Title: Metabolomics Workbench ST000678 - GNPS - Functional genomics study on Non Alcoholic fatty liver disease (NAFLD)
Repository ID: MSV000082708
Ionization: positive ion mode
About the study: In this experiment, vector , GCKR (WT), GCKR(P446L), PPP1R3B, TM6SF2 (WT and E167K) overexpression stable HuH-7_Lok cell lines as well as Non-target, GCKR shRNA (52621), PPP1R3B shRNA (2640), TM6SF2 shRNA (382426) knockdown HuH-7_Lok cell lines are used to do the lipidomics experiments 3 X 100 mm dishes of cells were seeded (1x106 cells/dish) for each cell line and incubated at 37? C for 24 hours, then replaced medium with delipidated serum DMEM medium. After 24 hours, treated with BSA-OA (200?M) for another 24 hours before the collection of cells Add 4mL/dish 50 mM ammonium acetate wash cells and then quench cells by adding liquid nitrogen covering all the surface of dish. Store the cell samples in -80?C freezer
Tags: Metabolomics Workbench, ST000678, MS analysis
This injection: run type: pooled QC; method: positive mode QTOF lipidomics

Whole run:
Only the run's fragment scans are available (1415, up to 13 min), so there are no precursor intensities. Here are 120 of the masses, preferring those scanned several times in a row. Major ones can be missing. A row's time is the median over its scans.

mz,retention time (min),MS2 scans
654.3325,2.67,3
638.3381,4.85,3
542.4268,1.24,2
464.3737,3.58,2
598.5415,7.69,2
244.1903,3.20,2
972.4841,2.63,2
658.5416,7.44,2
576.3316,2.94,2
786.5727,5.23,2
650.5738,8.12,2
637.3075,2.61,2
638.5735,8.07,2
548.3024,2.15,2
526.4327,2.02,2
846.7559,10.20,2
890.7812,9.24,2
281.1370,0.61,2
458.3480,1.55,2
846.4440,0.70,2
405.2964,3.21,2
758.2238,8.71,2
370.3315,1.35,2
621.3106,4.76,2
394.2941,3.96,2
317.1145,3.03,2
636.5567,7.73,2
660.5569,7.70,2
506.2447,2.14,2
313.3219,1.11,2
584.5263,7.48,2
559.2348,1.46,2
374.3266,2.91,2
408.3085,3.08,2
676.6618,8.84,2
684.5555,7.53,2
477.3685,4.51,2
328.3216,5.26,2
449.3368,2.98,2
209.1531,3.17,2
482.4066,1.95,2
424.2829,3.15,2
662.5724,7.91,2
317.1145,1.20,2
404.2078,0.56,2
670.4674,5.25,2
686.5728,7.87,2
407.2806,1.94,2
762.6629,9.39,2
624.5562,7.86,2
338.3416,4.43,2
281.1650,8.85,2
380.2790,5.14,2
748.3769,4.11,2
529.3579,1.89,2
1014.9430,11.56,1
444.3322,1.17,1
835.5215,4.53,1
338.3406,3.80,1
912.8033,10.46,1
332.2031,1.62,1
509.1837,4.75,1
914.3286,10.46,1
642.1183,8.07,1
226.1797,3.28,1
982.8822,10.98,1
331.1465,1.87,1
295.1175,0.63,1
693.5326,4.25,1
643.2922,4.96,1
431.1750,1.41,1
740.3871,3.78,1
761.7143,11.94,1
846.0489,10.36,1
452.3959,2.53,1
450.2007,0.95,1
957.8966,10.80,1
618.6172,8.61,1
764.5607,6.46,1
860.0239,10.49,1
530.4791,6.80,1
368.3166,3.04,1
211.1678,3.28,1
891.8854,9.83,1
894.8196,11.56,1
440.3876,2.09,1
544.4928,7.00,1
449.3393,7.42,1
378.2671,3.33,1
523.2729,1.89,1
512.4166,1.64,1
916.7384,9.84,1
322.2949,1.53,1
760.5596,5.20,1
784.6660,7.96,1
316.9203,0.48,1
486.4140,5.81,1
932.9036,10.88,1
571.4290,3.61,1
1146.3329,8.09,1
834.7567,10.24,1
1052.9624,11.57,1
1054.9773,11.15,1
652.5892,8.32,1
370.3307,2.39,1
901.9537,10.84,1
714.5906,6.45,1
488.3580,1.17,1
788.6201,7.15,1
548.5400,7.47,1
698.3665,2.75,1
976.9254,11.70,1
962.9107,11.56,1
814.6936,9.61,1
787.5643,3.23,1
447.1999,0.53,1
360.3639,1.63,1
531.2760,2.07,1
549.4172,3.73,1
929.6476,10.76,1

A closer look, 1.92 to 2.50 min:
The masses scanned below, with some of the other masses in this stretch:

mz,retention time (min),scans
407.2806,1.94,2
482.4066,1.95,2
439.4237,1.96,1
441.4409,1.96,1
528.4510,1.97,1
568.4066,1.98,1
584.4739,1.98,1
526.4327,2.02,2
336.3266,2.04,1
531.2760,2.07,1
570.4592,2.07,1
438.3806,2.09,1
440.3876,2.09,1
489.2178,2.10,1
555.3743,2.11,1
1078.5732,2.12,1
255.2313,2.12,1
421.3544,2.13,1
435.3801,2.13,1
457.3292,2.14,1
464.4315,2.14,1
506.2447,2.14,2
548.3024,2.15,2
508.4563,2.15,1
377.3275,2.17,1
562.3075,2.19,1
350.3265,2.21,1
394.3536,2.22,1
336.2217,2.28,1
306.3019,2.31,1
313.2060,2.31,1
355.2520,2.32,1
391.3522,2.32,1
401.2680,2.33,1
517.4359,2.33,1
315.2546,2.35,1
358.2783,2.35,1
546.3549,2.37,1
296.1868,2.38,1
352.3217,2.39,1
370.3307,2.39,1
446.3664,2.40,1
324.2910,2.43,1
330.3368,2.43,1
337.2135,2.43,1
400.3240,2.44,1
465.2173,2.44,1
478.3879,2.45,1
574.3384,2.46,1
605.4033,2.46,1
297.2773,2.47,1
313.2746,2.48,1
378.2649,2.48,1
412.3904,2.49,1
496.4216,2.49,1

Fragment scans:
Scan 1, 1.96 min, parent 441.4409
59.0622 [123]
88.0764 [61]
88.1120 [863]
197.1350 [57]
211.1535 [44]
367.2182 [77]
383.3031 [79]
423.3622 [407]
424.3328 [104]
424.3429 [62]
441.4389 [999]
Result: By mass alone: 88.1120 C5H14N+, 88.0764 C4H10NO+.

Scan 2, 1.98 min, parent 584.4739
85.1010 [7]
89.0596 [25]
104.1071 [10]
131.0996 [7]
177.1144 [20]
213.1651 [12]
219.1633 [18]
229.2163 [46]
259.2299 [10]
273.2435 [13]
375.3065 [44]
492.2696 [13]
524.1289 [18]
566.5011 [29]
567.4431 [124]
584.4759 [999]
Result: Best ion formula, uncertain: C30H66NO9+. The call may need more than this one scan. (p = 0.64).
Assigned peaks: 584.4759 C30H66NO9+ precursor; 567.4431 C30H63O9+; 273.2435 C16H33O3+; 229.2163 C14H29O2+; 177.1144 C11H15NO+•; 89.0596 C4H9O2+; 85.1010 C6H13+
Candidates for C30H62O9 [M+NH4]+, with the chance of each: 23% CCCCCCCCCCCCCCOCCOCCOCCOCCOCCOCCOCCOCCO; 77% none of these

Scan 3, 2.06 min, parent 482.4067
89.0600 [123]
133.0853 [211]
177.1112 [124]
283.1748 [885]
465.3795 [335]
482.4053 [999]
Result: Likely formula C25H52O7 ([M+NH4]+, ion C25H56NO7+). (p = 0.94). Likely class: Organooxygen compounds.
Assigned peaks: 482.4053 C25H56NO7+ precursor; 465.3795 C25H53O7+; 283.1748 C12H27O7+
Candidates for C25H52O7 [M+NH4]+, with the chance of each: 22% CCCCCCCCCCCCCOCCOCCOCCOCCOCCOCCO; 10% CCCCCCCCCCCC(C)OCCOCCOCCOCCOCCOCCO (in silico); 68% none of these

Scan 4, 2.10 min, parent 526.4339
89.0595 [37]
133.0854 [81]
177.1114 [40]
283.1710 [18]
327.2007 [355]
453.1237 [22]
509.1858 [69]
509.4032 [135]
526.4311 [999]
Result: Likely formula C27H56O8 ([M+NH4]+, ion C27H60NO8+). (p = 0.92). Likely class: Organooxygen compounds.
Assigned peaks: 526.4311 C27H60NO8+ precursor; 509.4032 C27H57O8+; 327.2007 C14H31O8+

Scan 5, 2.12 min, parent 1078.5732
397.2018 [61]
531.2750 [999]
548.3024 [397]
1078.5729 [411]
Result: Best ion formula, uncertain: C66H80NO12+. Another ion of the same compound would help confirm this. Much of the strong signal is not assigned to this ion.

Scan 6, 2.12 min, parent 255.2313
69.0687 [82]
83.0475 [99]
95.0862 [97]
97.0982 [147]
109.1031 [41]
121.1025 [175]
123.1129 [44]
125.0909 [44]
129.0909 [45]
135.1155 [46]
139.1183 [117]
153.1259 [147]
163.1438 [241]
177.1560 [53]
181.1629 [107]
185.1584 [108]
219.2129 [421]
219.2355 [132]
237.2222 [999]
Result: Likely formula C16H30O2 ([M+H]+, ion C16H31O2+).

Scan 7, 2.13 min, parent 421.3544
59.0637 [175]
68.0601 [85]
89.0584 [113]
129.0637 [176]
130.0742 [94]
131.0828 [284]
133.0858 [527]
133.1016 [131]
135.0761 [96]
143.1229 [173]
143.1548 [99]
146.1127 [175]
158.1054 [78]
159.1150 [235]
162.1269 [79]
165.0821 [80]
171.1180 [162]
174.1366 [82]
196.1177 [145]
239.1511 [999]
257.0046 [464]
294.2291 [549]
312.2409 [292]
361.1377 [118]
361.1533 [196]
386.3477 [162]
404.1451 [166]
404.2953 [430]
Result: By mass alone: 162.1269 C11H16N+, 143.1548 C8H19N2+, 133.1016 C10H13+.

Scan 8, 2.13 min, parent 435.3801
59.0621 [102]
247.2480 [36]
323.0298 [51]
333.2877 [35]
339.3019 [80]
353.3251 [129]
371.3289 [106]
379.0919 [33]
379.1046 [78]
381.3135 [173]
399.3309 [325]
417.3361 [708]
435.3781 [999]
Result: Best ion formula, uncertain: C23H51N2O5+. Another ion of the same compound would help confirm this.

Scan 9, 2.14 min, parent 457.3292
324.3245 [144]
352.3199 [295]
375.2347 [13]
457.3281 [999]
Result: Best ion formula, uncertain: C27H46NaO4+. Another ion of the same compound would help confirm this.

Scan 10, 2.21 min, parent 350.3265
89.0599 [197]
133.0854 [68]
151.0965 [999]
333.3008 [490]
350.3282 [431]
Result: Tentatively 2-[2-(2-tridecoxyethoxy)ethoxy]ethanol, CCCCCCCCCCCCCOCCOCCOCCO or a related isomer (C19H40O4, [M+NH4]+). (p = 0.51). Likely class: Organooxygen compounds.
Assigned peaks: 350.3282 C19H44NO4+ precursor; 333.3008 C19H41O4+; 151.0965 C6H15O4+

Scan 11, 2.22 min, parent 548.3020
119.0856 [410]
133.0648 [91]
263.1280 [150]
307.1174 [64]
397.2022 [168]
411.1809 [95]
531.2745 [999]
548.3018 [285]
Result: Likely formula C33H38O6 ([M+NH4]+, ion C33H42NO6+). (p = 0.90).
Assigned peaks: 548.3018 C33H42NO6+ precursor; 531.2745 C33H39O6+; 411.1809 C24H27O6+; 397.2022 C24H29O5+; 307.1174 C16H19O6+; 263.1280 C15H19O4+; 133.0648 C9H9O+; 119.0856 C9H11+

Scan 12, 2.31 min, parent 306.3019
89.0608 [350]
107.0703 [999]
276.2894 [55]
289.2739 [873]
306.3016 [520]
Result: Mass differences fit NH3 to 289.2739. By mass alone: 107.0703 C4H11O3+.

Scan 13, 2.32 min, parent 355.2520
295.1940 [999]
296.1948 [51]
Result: Ranked ion formulas (unconfirmed): C19H36N2O2P+, score 0.32.

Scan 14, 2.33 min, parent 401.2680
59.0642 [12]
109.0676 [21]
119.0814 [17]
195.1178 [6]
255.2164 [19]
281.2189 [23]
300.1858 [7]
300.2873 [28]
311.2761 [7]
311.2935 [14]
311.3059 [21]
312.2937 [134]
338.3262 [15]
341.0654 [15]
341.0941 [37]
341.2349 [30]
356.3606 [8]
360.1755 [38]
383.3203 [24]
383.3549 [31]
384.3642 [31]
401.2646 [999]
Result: Best ion formula, uncertain: C23H38NaO4+. Another ion of the same compound would help confirm this.

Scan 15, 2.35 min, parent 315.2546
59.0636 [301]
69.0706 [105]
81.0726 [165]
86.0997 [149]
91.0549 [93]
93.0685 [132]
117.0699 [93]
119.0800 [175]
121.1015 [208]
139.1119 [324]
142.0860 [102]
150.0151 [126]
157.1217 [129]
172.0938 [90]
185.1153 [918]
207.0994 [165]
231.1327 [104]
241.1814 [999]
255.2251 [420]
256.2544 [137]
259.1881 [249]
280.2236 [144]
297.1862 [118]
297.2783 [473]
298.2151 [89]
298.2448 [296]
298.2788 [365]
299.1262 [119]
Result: Ion formula C18H35O4+; adduct and structure open.

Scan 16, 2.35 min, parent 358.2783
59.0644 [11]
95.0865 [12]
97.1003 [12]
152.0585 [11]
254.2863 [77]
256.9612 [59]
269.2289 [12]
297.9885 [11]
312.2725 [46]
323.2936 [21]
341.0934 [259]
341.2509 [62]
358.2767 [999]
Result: Best ion formula, uncertain: C20H40NO2S+.

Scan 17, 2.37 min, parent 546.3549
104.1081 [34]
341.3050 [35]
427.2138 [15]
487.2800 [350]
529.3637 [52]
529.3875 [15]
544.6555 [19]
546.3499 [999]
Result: Likely the lipid LPC 18:0 (C26H54NO7P, [M+Na]+). (p = 0.70).
Assigned peaks: 546.3499 C26H54NNaO7P+ precursor; 487.2800 C23H45NaO7P+; 341.3050 C21H41O3+

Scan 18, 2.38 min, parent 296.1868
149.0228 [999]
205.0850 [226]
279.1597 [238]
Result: Tentatively Dibutyl phthalate, CCCCOC(=O)c1ccccc1C(=O)OCCCC or a related isomer (C16H22O4, [M+NH4]+). A better scan would help confirm this. (p = 0.68).
Assigned peaks: 279.1597 C16H23O4+; 149.0228 C8H5O3+

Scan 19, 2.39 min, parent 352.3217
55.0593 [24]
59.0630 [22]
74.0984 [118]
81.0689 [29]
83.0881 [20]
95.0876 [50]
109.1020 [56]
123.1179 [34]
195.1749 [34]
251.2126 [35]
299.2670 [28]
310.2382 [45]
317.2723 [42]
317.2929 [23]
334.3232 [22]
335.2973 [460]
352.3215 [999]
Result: By mass alone: 109.1020 C8H13+, 81.0689 C6H9+.

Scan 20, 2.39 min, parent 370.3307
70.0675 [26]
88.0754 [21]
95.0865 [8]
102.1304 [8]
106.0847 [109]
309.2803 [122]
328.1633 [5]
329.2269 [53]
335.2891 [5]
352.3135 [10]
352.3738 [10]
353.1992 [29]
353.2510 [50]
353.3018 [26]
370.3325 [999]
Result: Best ion formula, uncertain: C22H44NO3+.

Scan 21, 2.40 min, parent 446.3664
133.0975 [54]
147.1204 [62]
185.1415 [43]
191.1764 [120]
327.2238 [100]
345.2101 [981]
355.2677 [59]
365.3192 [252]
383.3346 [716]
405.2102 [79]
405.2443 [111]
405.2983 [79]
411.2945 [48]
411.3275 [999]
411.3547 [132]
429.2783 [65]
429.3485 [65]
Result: Best ion formula, uncertain: C28H48NO3+. A better scan would help confirm this.

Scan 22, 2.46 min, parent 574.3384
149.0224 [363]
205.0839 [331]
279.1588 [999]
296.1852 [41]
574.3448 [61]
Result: Appears at about the same time as scan 18, and together they fit one molecule, C16H22O4, as [M+NH4]+ there and [2M+NH4]+ here. Tentatively Dibutyl phthalate, CCCCOC(=O)c1ccccc1C(=O)OCCCC or a related isomer (C16H22O4, [2M+NH4]+). Another ion of the same compound would help confirm this. (p = 0.67).
Assigned peaks: 296.1852 C16H26NO4+; 279.1588 C16H23O4+; 149.0224 C8H5O3+

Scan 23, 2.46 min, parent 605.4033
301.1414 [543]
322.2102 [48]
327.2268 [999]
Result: Best ion formula, uncertain: C30H62KO9+. Another ion of the same compound would help confirm this.

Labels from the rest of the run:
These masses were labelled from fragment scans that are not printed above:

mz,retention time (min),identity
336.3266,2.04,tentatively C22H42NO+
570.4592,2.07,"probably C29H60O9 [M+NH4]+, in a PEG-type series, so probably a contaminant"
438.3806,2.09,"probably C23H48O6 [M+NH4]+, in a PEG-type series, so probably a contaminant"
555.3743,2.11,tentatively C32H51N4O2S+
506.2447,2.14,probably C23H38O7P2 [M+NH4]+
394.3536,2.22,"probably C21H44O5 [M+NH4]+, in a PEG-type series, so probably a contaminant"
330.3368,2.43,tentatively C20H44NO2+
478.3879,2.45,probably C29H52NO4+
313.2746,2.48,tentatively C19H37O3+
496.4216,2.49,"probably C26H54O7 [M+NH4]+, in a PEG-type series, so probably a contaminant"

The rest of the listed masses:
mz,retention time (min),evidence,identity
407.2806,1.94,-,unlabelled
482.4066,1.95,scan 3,"probably C25H52O7 [M+NH4]+, in a PEG-type series, so probably a contaminant"
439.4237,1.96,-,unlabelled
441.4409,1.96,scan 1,unlabelled
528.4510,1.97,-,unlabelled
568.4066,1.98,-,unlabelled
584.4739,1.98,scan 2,"tentatively C30H66NO9+, in a PEG-type series, so probably a contaminant"
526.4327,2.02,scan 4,"probably C27H56O8 [M+NH4]+, in a PEG-type series, so probably a contaminant"
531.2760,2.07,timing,probably [M+H]+ of the molecule that gives 548.3024 (C33H38O6)
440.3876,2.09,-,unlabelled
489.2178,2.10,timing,probably [M+H]+ of the molecule that gives 506.2447 (C23H38O7P2)
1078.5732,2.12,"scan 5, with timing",probably [2M+NH4]+ of the molecule that gives 548.3024 (C33H38O6)
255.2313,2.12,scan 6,probably C16H30O2 [M+H]+
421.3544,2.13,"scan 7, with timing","probably [M+H]+ of the molecule that gives 438.3806 (C23H48O6), in a PEG-type series, so probably a contaminant"
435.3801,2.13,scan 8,tentatively C23H51N2O5+
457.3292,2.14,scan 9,tentatively C27H46NaO4+
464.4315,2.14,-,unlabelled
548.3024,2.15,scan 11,probably C33H38O6 [M+NH4]+
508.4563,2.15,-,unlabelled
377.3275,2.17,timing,"probably [M+H]+ of the molecule that gives 394.3536 (C21H44O5), in a PEG-type series, so probably a contaminant"
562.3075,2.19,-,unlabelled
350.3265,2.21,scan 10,"tentatively 2-[2-(2-tridecoxyethoxy)ethoxy]ethanol or an isomer, C19H40O4 [M+NH4]+, usually a lab contaminant"
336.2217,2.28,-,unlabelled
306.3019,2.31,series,"probably a PEG-type polymer or detergent, one of a series with steps of C2H4O"
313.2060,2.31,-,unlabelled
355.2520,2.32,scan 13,unlabelled
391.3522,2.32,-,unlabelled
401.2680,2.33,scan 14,tentatively C23H38NaO4+
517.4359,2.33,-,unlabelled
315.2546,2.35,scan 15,probably C18H35O4+
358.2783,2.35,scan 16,tentatively C20H40NO2S+
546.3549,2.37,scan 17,"likely LPC 18:0, C26H54NO7P [M+Na]+"
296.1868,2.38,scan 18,"tentatively Dibutyl phthalate or an isomer, C16H22O4 [M+NH4]+, usually a lab contaminant"
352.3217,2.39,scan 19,unlabelled
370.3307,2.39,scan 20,tentatively C22H44NO3+
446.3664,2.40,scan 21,tentatively C28H48NO3+
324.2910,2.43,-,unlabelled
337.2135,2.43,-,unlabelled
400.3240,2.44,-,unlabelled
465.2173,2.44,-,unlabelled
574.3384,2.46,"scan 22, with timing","probably [2M+NH4]+ of the molecule that gives 296.1868 (tentatively Dibutyl phthalate or an isomer), usually a lab contaminant"
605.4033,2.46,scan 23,tentatively C30H62KO9+
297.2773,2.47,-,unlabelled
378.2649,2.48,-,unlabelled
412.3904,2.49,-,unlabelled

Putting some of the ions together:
- At 2.09 min, 2 masses probably come from one molecule, C23H48O6, in a PEG-type series, so probably a contaminant: 438.3806 [M+NH4]+ and 421.3544 [M+H]+.
- At 2.14 min, 2 masses probably come from one molecule, C23H38O7P2: 506.2447 [M+NH4]+ and 489.2178 [M+H]+.
- At 2.15 min, 3 masses probably come from one molecule, C33H38O6: 548.3024 [M+NH4]+, 531.2760 [M+H]+ and 1078.5732 [2M+NH4]+.
- At 2.22 min, 2 masses probably come from one molecule, C21H44O5, in a PEG-type series, so probably a contaminant: 394.3536 [M+NH4]+ and 377.3275 [M+H]+.
- At 2.38 min, 2 masses probably come from one molecule, tentatively Dibutyl phthalate or an isomer (C16H22O4), usually a lab contaminant: 296.1868 [M+NH4]+ and 574.3384 [2M+NH4]+.